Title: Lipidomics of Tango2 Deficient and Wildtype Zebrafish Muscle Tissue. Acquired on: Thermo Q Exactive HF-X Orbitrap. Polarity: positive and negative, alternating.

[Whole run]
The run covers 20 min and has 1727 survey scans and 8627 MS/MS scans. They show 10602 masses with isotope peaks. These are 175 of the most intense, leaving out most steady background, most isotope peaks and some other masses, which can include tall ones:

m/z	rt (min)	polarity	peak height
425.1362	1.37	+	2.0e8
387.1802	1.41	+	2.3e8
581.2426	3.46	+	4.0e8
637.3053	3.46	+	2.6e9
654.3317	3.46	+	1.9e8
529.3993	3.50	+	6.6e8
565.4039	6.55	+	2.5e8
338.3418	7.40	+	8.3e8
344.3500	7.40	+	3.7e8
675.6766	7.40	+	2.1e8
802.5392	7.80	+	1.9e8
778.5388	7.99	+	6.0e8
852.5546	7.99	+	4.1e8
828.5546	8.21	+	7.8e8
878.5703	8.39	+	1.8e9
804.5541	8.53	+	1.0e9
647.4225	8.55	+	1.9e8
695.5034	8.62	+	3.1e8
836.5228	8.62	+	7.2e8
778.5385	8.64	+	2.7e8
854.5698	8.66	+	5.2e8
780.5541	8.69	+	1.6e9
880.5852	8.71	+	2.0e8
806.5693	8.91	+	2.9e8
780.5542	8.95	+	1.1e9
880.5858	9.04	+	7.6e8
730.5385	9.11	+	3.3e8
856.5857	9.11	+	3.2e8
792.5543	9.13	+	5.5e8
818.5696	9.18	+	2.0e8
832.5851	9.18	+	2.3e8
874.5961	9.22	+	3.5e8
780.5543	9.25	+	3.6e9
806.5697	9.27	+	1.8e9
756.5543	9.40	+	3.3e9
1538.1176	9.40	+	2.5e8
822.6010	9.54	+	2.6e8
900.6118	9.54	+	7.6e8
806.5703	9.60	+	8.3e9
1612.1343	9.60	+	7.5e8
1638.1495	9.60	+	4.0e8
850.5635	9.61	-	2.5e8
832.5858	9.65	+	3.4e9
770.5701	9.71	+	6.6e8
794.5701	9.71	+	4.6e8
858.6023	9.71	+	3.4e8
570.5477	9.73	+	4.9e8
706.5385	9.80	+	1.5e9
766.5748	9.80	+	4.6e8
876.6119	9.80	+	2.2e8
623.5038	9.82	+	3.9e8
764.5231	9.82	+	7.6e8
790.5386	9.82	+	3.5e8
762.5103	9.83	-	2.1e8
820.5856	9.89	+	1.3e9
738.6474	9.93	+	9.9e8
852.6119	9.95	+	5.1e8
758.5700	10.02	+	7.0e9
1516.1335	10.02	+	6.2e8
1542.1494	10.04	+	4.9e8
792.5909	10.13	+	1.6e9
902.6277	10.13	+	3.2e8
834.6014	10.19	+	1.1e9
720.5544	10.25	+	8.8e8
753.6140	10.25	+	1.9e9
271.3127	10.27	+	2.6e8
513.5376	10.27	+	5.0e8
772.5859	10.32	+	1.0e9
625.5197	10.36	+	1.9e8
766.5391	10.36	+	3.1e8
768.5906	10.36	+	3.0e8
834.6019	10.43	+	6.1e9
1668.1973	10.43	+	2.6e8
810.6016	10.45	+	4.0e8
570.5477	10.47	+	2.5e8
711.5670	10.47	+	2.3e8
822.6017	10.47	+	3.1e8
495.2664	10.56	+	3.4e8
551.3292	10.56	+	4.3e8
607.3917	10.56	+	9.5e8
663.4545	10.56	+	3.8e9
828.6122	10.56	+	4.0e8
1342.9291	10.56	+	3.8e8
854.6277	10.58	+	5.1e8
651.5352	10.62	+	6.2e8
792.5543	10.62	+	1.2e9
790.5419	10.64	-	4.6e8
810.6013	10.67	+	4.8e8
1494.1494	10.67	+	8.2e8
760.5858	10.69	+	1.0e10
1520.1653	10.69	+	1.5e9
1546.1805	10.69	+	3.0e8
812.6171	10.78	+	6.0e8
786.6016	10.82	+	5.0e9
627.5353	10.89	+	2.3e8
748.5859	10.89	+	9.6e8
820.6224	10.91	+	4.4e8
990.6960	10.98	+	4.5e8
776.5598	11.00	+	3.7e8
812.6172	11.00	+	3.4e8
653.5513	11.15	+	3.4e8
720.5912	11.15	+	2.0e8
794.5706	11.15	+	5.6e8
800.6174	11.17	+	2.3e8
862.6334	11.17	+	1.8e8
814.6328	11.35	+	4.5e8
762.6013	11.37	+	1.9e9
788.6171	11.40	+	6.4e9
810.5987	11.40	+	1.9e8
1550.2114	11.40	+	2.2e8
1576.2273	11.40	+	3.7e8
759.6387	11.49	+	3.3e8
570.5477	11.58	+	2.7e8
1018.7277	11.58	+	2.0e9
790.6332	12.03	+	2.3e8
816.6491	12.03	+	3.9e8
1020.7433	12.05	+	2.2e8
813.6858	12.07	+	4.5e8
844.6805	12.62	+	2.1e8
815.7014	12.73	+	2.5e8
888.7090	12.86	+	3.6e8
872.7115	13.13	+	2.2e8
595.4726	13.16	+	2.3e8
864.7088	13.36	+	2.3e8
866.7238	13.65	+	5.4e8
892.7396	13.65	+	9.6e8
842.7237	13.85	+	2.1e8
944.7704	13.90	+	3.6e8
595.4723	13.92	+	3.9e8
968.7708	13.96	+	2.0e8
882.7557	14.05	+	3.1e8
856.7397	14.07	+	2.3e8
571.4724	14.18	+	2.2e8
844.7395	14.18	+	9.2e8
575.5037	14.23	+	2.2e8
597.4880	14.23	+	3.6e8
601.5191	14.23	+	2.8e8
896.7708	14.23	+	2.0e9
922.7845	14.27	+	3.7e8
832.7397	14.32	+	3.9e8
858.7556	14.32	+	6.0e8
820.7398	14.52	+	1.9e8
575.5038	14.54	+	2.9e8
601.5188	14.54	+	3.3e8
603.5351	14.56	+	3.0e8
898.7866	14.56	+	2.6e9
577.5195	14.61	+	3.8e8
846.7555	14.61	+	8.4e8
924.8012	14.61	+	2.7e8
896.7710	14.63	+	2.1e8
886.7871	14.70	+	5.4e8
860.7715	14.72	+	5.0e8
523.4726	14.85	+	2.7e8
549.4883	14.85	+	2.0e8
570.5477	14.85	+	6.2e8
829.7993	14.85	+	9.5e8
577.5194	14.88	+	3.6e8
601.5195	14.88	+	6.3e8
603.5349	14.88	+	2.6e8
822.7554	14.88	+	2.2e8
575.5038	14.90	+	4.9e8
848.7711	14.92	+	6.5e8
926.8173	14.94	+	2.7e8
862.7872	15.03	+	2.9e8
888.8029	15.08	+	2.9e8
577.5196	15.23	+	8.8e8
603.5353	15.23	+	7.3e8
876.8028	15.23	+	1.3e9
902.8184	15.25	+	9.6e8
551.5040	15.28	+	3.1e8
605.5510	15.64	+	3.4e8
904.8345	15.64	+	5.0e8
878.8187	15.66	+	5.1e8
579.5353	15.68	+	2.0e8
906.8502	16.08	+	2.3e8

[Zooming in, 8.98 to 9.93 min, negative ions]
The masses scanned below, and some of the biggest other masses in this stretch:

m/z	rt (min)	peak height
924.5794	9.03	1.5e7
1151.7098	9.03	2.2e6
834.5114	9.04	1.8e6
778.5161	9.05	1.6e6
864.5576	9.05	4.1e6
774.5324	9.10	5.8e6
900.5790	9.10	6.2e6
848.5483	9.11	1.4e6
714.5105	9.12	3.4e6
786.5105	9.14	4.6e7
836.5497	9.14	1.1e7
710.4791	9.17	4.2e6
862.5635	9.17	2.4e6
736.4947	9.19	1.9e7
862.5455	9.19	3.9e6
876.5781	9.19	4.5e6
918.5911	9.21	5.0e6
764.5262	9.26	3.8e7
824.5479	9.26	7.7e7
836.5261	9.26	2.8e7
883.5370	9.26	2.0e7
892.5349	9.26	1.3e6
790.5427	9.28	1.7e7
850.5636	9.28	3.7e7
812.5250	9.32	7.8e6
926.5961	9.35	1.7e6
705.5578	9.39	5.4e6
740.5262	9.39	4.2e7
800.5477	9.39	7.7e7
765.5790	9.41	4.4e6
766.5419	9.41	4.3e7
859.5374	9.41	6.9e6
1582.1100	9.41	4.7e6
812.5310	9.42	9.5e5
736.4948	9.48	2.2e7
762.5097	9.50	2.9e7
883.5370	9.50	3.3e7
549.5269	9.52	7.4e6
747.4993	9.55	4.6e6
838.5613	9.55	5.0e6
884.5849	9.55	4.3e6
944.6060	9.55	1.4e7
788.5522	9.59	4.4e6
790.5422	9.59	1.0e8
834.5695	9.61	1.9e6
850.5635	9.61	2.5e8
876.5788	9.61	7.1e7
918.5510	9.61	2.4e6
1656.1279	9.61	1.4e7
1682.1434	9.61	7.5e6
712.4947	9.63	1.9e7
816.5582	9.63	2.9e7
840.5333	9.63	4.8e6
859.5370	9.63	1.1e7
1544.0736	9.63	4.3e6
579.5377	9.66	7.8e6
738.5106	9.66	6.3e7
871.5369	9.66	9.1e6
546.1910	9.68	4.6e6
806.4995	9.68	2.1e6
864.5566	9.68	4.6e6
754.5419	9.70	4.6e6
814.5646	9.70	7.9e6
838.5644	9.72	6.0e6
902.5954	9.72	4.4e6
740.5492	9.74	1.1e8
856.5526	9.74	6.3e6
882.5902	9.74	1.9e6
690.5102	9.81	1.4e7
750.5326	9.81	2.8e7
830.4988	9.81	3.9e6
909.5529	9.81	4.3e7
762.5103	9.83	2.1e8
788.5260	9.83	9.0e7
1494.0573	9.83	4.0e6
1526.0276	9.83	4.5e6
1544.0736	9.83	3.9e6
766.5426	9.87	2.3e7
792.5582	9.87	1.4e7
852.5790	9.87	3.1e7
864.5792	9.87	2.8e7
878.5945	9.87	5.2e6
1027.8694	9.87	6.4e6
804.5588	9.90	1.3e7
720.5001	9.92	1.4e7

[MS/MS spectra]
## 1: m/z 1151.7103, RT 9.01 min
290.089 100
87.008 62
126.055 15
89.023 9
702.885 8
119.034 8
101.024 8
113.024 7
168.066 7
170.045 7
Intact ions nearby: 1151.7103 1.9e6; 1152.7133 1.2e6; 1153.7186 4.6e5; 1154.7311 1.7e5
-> C57H103N2O21-; most likely C57H104N2O21 as [M-H]-. No structure assigned. This scan alone may not settle the call. Estimated probability 0.75.
Fragment ions:
290.089 C11H16NO8-
Chance of each structure for C57H104N2O21 [M-H]-:
GM3 d18:1/16:0, CCCCCCCCCCCCCC=CC(O)C(COC1OC(CO)C(OC2OC(CO)C(O)C(OC3(C(=O)O)CC(O)C(NC(C)=O)C(C(O)C(O)CO)O3)C2O)C(O)C1O)NC(=O)CCCCCCCCCCCCCCC (0.27)
GM3 d20:1/14:0, CCCCCCCCCCCCCCCC=CC(O)C(COC1OC(CO)C(OC2OC(CO)C(O)C(OC3(C(=O)O)CC(O)C(NC(C)=O)C(C(O)C(O)CO)O3)C2O)C(O)C1O)NC(=O)CCCCCCCCCCCCC (0.09)
GM3 d18:0/16:1, CCCCCCCCCC=CCCCCC(=O)NC(COC1OC(CO)C(OC2OC(CO)C(O)C(OC3(C(=O)O)CC(O)C(NC(C)=O)C(C(O)C(O)CO)O3)C2O)C(O)C1O)C(O)CCCCCCCCCCCCCCC (0.06)
GM3 d20:0/14:1, CCCCC=CCCCCCCCC(=O)NC(COC1OC(CO)C(OC2OC(CO)C(O)C(OC3(C(=O)O)CC(O)C(NC(C)=O)C(C(O)C(O)CO)O3)C2O)C(O)C1O)C(O)CCCCCCCCCCCCCCCCC (0.05)
not listed (0.53)

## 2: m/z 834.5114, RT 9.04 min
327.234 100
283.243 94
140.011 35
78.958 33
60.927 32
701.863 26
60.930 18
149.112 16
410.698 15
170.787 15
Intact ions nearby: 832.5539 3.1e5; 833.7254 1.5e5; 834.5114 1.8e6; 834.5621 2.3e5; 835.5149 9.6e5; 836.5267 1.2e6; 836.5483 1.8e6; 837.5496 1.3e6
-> Ion formula probably C43H78ClNO10P-. Another ion of the same compound would help confirm this. Estimated probability 0.58.
Fragment ions:
140.011 C6H4O4-•
283.243 C21H31-

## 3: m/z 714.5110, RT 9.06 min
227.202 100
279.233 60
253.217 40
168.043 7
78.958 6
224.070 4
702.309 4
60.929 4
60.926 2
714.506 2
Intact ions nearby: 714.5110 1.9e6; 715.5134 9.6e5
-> C39H73NO8P-; most likely C39H74NO8P as [M-H]-. No structure assigned. Estimated probability 0.95.
Fragment ions:
224.070 C7H15NO5P-
227.202 C14H27O2-
253.217 C16H29O2-
279.233 C18H31O2-
714.506 C39H73NO8P- precursor
Chance of each structure for C39H74NO8P [M-H]-:
CCCCCC=CCC=CCCCCCCCC(=O)OC(COC(=O)CCCCCCCCCCCCC)COP(=O)(O)OCCN(C)C (0.26)
CCCCCC=CCC=CCCCCCCCC(=O)OCC(COP(=O)(O)OCCN(C)C)OC(=O)CCCCCCCCCCCCC (0.22)
not listed (0.52)

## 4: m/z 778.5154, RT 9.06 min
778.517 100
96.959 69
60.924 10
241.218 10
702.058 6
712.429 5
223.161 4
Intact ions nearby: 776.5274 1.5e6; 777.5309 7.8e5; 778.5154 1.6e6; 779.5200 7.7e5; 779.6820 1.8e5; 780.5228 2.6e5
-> Ion formula probably C40H76NO11S-.

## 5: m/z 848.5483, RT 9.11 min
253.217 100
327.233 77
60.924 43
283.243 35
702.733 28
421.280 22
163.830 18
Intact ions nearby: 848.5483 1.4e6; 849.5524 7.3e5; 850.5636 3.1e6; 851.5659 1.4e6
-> Ion formula probably C47H79NO10P-. This scan alone may not settle the call. Estimated probability 0.70.
Fragment ions:
253.217 C16H29O2-
283.243 C21H31-

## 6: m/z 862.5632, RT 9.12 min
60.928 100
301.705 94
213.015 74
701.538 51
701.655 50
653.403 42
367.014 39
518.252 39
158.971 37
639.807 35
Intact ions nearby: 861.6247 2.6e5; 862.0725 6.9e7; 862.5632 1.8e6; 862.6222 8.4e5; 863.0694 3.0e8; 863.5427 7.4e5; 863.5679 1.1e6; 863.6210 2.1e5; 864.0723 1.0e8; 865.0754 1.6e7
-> Ion formula probably C48H81NO10P-. The spectrum may be mixed.

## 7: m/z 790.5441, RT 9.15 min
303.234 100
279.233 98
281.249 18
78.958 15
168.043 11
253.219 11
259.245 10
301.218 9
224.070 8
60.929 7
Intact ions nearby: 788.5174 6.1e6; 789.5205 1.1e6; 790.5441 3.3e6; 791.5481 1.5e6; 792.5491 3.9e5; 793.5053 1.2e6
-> C45H77NO8P-; most likely C45H78NO8P as [M-H]-. No structure assigned. Estimated probability 0.95.
Fragment ions:
168.043 C4H11NO4P-
224.070 C7H15NO5P-
253.219 C16H29O2-
259.245 C19H31-
279.233 C18H31O2-
281.249 C18H33O2-
301.218 C20H29O2-
303.234 C20H31O2-

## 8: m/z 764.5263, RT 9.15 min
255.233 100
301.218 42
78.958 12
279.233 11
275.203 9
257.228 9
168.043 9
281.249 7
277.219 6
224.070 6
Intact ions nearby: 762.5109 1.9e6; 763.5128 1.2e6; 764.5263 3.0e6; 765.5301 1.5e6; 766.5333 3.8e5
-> [M-H]- of C43H76NO8P; a weak lead is CCC=CCC=CCC=CCC=CCC=CCCCC(=O)OCC(COP(=O)(O)OCCN(C)C)OC(=O)CCCCCCCCCCCCCCC or something close to it. Estimated probability 0.52.
Fragment ions:
224.070 C7H15NO5P-
255.233 C16H31O2-
257.228 C19H29-
275.203 C18H27O2-
277.219 C18H29O2-
279.233 C18H31O2-
281.249 C18H33O2-
301.218 C20H29O2-
Chance of each structure for C43H76NO8P [M-H]-:
CCC=CCC=CCC=CCC=CCC=CCCCC(=O)OC(COC(=O)CCCCCCCCCCCCCCC)COP(=O)(O)OCCN(C)C (0.18)
CCC=CCC=CCC=CCC=CCC=CCCCC(=O)OCC(COP(=O)(O)OCCN(C)C)OC(=O)CCCCCCCCCCCCCCC (0.18)
CCC=CCC=CCC=CCC=CCCCCC(=O)OCC(COP(=O)(O)OCCN(C)C)OC(=O)CCCCCCCC=CCCCCCCCC (0.03)
not listed (0.61)

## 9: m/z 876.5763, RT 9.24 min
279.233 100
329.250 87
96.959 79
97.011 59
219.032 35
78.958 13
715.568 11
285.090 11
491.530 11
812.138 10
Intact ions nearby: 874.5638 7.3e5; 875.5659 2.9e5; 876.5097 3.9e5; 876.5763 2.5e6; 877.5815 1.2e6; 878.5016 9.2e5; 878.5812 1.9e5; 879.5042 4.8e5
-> A weak lead: PC 40:7, C48H82NO8P, [M+HCOO]-. This scan alone may not settle the call. Estimated probability 0.66.
Fragment ions:
219.032 C11H7O5-
279.233 C18H31O2-
285.090 C13H18O5P-
329.250 C22H33O2-

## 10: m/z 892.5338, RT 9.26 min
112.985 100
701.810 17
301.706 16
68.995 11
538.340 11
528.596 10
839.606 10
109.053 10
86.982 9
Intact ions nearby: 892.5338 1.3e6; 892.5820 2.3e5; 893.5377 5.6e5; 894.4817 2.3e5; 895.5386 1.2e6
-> The ion is C46H80NNaO12P-. Another ion of the same compound would help confirm this.

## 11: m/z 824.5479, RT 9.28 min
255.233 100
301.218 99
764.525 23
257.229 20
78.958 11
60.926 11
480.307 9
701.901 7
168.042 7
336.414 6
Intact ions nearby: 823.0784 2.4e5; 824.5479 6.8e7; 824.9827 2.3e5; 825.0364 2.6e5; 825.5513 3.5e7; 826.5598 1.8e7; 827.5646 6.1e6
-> PC 16:0_20:5, C44H78NO8P, [M+HCOO]-; phosphatidylcholine by its class-specific fragments. Double-bond positions are not determined.
Fragment ions:
255.233 C16H31O2-
257.229 C19H29-
301.218 C20H29O2-
764.525 C43H75NO8P- loss of C2H4O2

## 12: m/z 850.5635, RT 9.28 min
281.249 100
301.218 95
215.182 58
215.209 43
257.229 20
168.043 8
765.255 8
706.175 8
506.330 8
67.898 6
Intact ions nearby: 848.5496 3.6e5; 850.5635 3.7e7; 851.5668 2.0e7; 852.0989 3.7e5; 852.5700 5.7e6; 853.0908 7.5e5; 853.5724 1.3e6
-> C47H81NO10P-; most likely C46H80NO8P as [M+HCOO]-. No structure assigned. Estimated probability 0.90. Likely class: Glycerophospholipids.
Fragment ions:
168.043 C4H11NO4P-
215.182 C16H23-
257.229 C19H29-
281.249 C18H33O2-
301.218 C20H29O2-
506.330 C25H49NO7P-

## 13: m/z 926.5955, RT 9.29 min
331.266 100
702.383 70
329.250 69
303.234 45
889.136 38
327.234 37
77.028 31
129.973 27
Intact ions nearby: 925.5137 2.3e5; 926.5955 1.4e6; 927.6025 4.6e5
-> C53H85NO10P-; most likely C51H82NO8P as [M+CH3COO]-. No structure assigned. This scan alone may not settle the call. Estimated probability 0.75.
Fragment ions:
77.028 C5H3N-•
303.234 C20H31O2-
329.250 C22H33O2-
331.266 C22H35O2-
702.383 C38H57NO9P-

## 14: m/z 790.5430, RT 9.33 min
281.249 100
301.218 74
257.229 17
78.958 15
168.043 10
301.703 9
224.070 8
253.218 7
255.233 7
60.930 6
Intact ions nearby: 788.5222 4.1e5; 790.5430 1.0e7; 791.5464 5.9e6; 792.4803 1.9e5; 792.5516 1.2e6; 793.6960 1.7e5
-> C45H77NO8P-; most likely C45H78NO8P as [M-H]-. No structure assigned. Estimated probability 0.96.
Fragment ions:
168.043 C4H11NO4P-
224.070 C7H15NO5P-
253.218 C16H29O2-
255.233 C16H31O2-
257.229 C19H29-
281.249 C18H33O2-
301.218 C20H29O2-

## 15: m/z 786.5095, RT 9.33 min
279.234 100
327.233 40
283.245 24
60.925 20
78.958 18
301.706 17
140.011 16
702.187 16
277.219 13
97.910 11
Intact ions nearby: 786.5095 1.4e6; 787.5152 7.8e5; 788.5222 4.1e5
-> [M+Na-2H]- of C43H76NO8P; a weak lead is CCC=CCC=CCC=CCC=CCC=CCCCC(=O)OCC(COP(=O)(O)OCCN(C)C)OC(=O)CCCCCCCCCCCCCCC or something close to it. Another ion of the same compound would help confirm this. Estimated probability 0.50.
Fragment ions:
277.219 C18H29O2-
279.234 C18H31O2-
283.245 C21H31-

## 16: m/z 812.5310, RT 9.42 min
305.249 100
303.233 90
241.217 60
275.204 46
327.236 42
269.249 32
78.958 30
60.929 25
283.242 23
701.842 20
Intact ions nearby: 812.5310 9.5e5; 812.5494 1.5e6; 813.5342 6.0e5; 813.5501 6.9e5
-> [M-H]- of C47H76NO8P; a weak lead is PE-NMe2(18:3(6Z,9Z,12Z)/22:6(4Z,7Z,10Z,13Z,16Z,19Z)), CCC=CCC=CCC=CCC=CCC=CCC=CCCC(=O)OC(COC(=O)CCCCC=CCC=CCC=CCCCCC)COP(=O)(O)OCCN(C)C or something close to it. Estimated probability 0.50. The spectrum may be mixed.
Fragment ions:
269.249 C17H33O2-
275.204 C18H27O2-
303.233 C20H31O2-
305.249 C20H33O2-
327.236 C22H31O2-

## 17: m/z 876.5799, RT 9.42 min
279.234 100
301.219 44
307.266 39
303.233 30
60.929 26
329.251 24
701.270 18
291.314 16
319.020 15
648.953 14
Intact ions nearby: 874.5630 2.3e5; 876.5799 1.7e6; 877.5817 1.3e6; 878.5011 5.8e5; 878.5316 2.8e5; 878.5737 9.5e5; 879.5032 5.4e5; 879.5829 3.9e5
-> The ion is C49H83NO10P-. Estimated probability 0.94. Likely class: Glycerophospholipids. This scan alone may not settle the call.
Fragment ions:
279.234 C18H31O2-
301.219 C20H29O2-
303.233 C20H31O2-
307.266 C20H35O2-
329.251 C22H33O2-

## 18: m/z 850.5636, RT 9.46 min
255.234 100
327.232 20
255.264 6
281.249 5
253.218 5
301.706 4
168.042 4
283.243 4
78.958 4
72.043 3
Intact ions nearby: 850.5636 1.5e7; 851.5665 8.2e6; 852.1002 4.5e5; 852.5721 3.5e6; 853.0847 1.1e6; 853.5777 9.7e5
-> Probably PC 38:6, C46H80NO8P, as [M+HCOO]-. Estimated probability 0.88.
Fragment ions:
253.218 C16H29O2-
255.234 C16H31O2-
281.249 C18H33O2-
327.232 C15H36O5P-

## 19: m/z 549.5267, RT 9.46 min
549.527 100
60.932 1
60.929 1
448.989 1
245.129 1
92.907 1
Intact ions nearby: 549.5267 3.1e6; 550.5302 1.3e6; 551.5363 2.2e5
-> Reads as inorganic or metal-containing ion. Estimated probability 0.65.

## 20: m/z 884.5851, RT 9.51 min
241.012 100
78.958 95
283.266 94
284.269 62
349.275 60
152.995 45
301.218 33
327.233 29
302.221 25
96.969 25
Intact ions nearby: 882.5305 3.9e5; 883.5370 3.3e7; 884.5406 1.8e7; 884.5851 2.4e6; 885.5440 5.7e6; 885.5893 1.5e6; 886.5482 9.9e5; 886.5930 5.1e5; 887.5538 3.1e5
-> Ion formula probably C51H83NO9P-. Another ion of the same compound would help confirm this. Estimated probability 0.65. The spectrum may be mixed.
Fragment ions:
241.012 C6H10O8P-
283.266 C18H35O2-
301.218 C20H29O2-
349.275 C22H37O3-

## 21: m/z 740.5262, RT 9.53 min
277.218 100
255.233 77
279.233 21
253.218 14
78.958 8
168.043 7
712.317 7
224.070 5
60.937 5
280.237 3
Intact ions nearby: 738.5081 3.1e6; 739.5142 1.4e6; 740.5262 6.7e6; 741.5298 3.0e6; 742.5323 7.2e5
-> C41H75NO8P-; most likely C41H76NO8P as [M-H]-. No structure assigned. Estimated probability 0.91.
Fragment ions:
168.043 C4H11NO4P-
224.070 C7H15NO5P-
253.218 C16H29O2-
255.233 C16H31O2-
277.218 C18H29O2-
279.233 C18H31O2-
Chance of each structure for C41H76NO8P [M-H]-:
CCC=CCC=CCC=CCCCCCCCC(=O)OCC(COP(=O)(O)OCCN(C)C)OC(=O)CCCCCCCCCCCCCCC (0.19)
CCC=CCC=CCC=CCCCCCCCC(=O)OC(COC(=O)CCCCCCCCCCCCCCC)COP(=O)(O)OCCN(C)C (0.18)
not listed (0.63)

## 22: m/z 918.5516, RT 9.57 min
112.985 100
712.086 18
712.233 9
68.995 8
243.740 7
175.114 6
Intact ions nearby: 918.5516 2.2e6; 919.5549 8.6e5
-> Appears at about the same time as scan 18, and the two masses fit one molecule, C46H80NO8P, as [M+HCOO]- there and [M+HCOO+HCOONa]- here. The ion is then C48H82NNaO12P-.

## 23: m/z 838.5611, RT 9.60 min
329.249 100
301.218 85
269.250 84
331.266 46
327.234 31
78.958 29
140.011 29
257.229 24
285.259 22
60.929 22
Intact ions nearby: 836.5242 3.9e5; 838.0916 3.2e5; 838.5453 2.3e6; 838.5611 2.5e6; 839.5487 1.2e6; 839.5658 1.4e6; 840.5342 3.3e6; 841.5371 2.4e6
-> The ion is C46H81NO10P-. This scan alone may not settle the call. Estimated probability 0.94. The spectrum may be mixed.
Fragment ions:
140.011 C6H4O4-•
257.229 C19H29-
269.250 C17H33O2-
285.259 C21H33-
301.218 C20H29O2-
327.234 C22H31O2-
329.249 C22H33O2-
331.266 C22H35O2-

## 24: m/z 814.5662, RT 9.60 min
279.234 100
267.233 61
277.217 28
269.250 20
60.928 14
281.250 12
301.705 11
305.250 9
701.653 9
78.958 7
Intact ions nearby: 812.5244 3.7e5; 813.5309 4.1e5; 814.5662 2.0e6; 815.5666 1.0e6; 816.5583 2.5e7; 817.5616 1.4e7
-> Ion formula probably C44H81NO10P-.
Fragment ions:
267.233 C17H31O2-
269.250 C17H33O2-
277.217 C18H29O2-
279.234 C18H31O2-
281.250 C18H33O2-
305.250 C20H33O2-

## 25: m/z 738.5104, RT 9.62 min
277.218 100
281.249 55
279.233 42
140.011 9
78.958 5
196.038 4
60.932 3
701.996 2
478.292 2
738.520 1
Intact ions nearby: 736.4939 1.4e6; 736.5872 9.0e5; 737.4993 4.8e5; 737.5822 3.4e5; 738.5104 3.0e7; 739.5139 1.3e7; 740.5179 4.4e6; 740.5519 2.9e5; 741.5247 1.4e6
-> PE 36:4, C41H74NO8P, [M-H]-; phosphatidylethanolamine by its class-specific fragments. Only the total of carbons and double bonds is known.
Fragment ions:
196.038 C5H11NO5P-
277.218 C18H29O2-
279.233 C18H31O2-
281.249 C18H33O2-

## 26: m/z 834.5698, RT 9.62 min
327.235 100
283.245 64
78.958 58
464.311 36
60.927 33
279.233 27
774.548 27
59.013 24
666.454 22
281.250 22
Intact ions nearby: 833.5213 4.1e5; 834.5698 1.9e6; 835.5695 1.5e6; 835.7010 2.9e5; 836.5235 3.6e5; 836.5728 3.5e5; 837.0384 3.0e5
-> Ion formula probably C47H81NO9P-. Another ion of the same compound would help confirm this. Estimated probability 0.84.
Fragment ions:
279.233 C18H31O2-
281.250 C18H33O2-
283.245 C21H31-
327.235 C22H31O2-
666.454 C37H65NO7P- loss of C10H16O2
774.548 C45H77NO7P- loss of C2H4O2

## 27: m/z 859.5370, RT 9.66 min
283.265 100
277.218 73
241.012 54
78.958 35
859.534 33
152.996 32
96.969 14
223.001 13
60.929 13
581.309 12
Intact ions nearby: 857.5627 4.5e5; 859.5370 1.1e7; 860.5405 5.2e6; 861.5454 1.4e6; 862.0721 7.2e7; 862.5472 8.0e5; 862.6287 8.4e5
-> PI 18:0_18:3, C45H81O13P, [M-H]-; phosphatidylinositol by its class-specific fragments.
Fragment ions:
152.996 C3H6O5P-
241.012 C6H10O8P-
277.218 C18H29O2-
283.265 C18H35O2-
859.534 C45H80O13P- precursor

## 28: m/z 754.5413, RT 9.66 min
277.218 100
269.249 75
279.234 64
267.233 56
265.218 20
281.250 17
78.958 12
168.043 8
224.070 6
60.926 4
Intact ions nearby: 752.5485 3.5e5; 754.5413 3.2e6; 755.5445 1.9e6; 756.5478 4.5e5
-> C42H77NO8P-; most likely C42H78NO8P as [M-H]-. No structure assigned. Estimated probability 0.95.
Fragment ions:
168.043 C4H11NO4P-
224.070 C7H15NO5P-
265.218 C17H29O2-
267.233 C17H31O2-
269.249 C17H33O2-
277.218 C18H29O2-
279.234 C18H31O2-
281.250 C18H33O2-

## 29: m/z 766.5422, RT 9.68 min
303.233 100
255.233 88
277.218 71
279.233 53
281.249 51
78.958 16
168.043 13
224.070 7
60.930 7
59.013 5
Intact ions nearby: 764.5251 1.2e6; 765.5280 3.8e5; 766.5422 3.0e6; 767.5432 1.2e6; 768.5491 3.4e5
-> C43H77NO8P-; most likely C43H78NO8P as [M-H]-. No structure assigned. Estimated probability 0.96.
Fragment ions:
168.043 C4H11NO4P-
224.070 C7H15NO5P-
255.233 C16H31O2-
277.218 C18H29O2-
279.233 C18H31O2-
281.249 C18H33O2-
303.233 C20H31O2-
Chance of each structure for C43H78NO8P [M-H]-:
CCC=CCC=CCC=CCCCCCCCC(=O)OCC(COP(=O)(O)OCCN(C)C)OC(=O)CCCCCCCCCC=CCCCCCC (0.13)
not listed (0.87)

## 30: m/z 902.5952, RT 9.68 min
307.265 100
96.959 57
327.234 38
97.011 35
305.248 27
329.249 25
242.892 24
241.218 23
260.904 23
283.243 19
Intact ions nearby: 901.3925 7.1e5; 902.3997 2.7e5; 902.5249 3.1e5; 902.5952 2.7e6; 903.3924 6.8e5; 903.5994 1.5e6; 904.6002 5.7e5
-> C51H85NO10P-; most likely C50H84NO8P as [M+HCOO]-. No structure assigned.

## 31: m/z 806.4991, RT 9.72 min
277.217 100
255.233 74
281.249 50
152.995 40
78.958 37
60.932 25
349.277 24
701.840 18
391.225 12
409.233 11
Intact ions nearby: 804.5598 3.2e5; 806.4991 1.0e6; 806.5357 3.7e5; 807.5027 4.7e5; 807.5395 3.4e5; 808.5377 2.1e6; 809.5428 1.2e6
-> Appears at about the same time as scan 25, and together they fit one molecule, C41H74NO8P, as [M-H]- there and [M-H+HCOONa]- here. [M-H+HCOONa]- of PE 36:4, C41H74NO8P. Another ion of the same compound would help confirm this. Estimated probability 0.90.
Fragment ions:
255.233 C16H31O2-
277.217 C16H30NaO2-
281.249 C18H33O2-
349.277 C22H37O3-

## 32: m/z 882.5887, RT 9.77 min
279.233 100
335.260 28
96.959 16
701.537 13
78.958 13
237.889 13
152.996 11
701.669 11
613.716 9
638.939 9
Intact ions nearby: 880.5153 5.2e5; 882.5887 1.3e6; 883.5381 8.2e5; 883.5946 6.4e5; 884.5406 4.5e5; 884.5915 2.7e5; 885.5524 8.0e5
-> Ion formula probably C48H85NO11P-. Another ion of the same compound would help confirm this. Estimated probability 0.70.
Fragment ions:
152.996 C3H6O5P-
279.233 C18H31O2-
335.260 C21H35O3-

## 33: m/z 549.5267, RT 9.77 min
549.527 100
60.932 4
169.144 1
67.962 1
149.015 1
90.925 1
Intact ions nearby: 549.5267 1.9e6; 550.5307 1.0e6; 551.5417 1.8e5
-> Reads as inorganic or metal-containing ion. Estimated probability 0.65.

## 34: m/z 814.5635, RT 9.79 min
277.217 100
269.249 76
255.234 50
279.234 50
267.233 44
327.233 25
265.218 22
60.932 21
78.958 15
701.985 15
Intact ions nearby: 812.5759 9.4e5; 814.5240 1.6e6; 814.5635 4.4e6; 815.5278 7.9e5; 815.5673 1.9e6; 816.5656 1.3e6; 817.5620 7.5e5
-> A weak lead: PC 34:3, C42H78NO8P, [M+CH3COO]-. Another ion of the same compound would help confirm this. Estimated probability 0.64.
Fragment ions:
255.234 C16H31O2-
265.218 C17H29O2-
267.233 C17H31O2-
269.249 C17H33O2-
277.217 C18H29O2-
279.234 C18H31O2-

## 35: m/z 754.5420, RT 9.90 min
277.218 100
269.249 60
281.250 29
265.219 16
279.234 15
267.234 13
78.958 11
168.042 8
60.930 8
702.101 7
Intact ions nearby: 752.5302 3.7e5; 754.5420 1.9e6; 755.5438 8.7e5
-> Comes out with scan 34, and the two masses fit one molecule, C42H78NO8P, as [M+CH3COO]- there and [M-H]- here. The ion is then C42H77NO8P-.
Fragment ions:
265.219 C17H29O2-
267.234 C17H31O2-
269.249 C17H33O2-
277.218 C18H29O2-
279.234 C18H31O2-
281.250 C18H33O2-

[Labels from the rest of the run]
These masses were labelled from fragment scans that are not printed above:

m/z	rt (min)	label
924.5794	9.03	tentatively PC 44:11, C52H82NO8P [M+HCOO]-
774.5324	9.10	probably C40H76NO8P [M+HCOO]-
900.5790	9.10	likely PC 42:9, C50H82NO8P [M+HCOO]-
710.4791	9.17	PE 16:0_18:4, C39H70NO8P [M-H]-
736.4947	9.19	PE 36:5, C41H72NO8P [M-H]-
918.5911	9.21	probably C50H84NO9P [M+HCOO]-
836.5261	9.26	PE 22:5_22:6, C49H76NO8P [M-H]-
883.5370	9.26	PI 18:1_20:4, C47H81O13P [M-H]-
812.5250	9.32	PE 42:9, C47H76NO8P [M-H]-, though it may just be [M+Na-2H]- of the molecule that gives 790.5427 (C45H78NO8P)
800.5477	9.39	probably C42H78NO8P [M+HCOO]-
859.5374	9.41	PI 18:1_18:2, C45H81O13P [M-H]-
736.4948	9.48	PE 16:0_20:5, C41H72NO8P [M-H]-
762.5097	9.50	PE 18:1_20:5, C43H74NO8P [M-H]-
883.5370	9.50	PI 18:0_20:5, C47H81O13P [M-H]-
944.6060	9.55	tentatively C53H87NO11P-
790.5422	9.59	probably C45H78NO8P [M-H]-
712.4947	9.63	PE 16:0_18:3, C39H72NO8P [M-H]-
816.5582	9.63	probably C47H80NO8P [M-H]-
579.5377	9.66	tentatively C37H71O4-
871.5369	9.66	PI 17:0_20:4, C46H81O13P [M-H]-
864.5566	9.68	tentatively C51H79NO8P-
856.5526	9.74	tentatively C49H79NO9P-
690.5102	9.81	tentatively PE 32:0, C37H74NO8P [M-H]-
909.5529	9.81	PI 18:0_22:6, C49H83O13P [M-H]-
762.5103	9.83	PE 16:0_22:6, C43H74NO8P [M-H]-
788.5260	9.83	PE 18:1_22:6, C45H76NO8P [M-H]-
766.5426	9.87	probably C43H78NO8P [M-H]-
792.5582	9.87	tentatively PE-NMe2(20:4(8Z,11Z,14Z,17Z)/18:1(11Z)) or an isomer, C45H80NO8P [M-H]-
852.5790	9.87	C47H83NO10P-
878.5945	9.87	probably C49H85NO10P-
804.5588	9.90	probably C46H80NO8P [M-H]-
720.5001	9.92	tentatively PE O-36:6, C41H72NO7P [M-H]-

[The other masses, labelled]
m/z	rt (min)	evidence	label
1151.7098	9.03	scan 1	probably C57H104N2O21 [M-H]-
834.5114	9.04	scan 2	tentatively C43H78ClNO10P-
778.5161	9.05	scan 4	tentatively C40H76NO11S-
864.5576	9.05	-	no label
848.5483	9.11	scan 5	tentatively C47H79NO10P-
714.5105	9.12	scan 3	probably C39H74NO8P [M-H]-
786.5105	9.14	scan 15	tentatively CCC=CCC=CCC=CCC=CCC=CCCCC(=O)OCC(COP(=O)(O)OCCN(C)C)OC(=O)CCCCCCCCCCCCCCC or an isomer, C43H76NO8P [M+Na-2H]-
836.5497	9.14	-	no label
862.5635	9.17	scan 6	tentatively C48H81NO10P- (the spectrum may be mixed)
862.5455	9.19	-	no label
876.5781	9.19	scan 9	tentatively PC 40:7, C48H82NO8P [M+HCOO]-
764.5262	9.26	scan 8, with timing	tentatively CCC=CCC=CCC=CCC=CCC=CCCCC(=O)OCC(COP(=O)(O)OCCN(C)C)OC(=O)CCCCCCCCCCCCCCC or an isomer, C43H76NO8P [M-H]-, though it may just be an in-source fragment of the molecule that gives 824.5479 (PC 16:0_20:5)
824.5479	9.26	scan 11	PC 16:0_20:5, C44H78NO8P [M+HCOO]-
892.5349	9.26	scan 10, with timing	probably [M+HCOO+HCOONa]- of the molecule that gives 824.5479 (PC 16:0_20:5)
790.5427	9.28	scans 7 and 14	probably C45H78NO8P [M-H]-
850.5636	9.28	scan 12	probably C46H80NO8P [M+HCOO]-
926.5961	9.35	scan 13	probably C51H82NO8P [M+CH3COO]-
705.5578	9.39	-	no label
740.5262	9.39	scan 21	probably C41H76NO8P [M-H]-
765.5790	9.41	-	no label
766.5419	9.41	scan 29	probably C43H78NO8P [M-H]-
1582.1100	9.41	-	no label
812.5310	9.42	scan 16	tentatively PE-NMe2(18:3(6Z,9Z,12Z)/22:6(4Z,7Z,10Z,13Z,16Z,19Z)) or an isomer, C47H76NO8P [M-H]- (the spectrum may be mixed)
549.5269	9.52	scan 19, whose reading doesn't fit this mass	no label
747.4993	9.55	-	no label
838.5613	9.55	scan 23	probably C46H81NO10P- (the spectrum may be mixed)
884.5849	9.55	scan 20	tentatively C51H83NO9P- (the spectrum may be mixed)
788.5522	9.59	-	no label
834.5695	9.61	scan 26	tentatively C47H81NO9P-
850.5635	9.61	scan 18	likely PC 38:6, C46H80NO8P [M+HCOO]-
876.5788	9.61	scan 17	probably C49H83NO10P-
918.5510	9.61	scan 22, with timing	probably [M+HCOO+HCOONa]- of the molecule that gives 850.5635 (likely PC 38:6)
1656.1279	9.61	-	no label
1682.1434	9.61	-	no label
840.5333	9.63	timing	probably [M+Cl]- of the molecule that gives 850.5635 (likely PC 38:6)
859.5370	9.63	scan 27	PI 18:0_18:3, C45H81O13P [M-H]-
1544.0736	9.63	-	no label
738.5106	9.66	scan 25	PE 36:4, C41H74NO8P [M-H]-
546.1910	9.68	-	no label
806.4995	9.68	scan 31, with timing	probably [M-H+HCOONa]- of the molecule that gives 738.5106 (PE 36:4)
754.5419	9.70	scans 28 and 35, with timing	probably [M-H]- of the molecule that gives 814.5646 (tentatively PC 34:3)
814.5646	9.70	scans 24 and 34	tentatively PC 34:3, C42H78NO8P [M+CH3COO]-
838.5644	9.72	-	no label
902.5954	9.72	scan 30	probably C50H84NO8P [M+HCOO]-
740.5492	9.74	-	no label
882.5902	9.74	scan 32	tentatively C48H85NO11P-
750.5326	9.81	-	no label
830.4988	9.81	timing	probably [M-H+HCOONa]- of the molecule that gives 762.5103 (PE 16:0_22:6)
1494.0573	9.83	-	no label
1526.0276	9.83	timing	probably [2M-H]- of the molecule that gives 762.5103 (PE 16:0_22:6)
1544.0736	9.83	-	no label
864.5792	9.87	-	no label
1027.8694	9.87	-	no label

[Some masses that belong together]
- At 9.26 min, 2 masses probably come from one molecule, PC 16:0_20:5 (C44H78NO8P): 824.5479 [M+HCOO]- and 892.5349 [M+HCOO+HCOONa]-.
- At 9.61 min, 3 masses probably come from one molecule, likely PC 38:6 (C46H80NO8P): 850.5635 [M+HCOO]-, 840.5333 [M+Cl]- and 918.5510 [M+HCOO+HCOONa]-.
- At 9.66 min, 2 masses probably come from one molecule, PE 36:4 (C41H74NO8P): 738.5106 [M-H]- and 806.4995 [M-H+HCOONa]-.
- At 9.70 min, 2 masses probably come from one molecule, tentatively PC 34:3 (C42H78NO8P): 814.5646 [M+CH3COO]- and 754.5419 [M-H]-.
- At 9.83 min, 3 masses probably come from one molecule, PE 16:0_22:6 (C43H74NO8P): 762.5103 [M-H]-, 830.4988 [M-H+HCOONa]- and 1526.0276 [2M-H]-.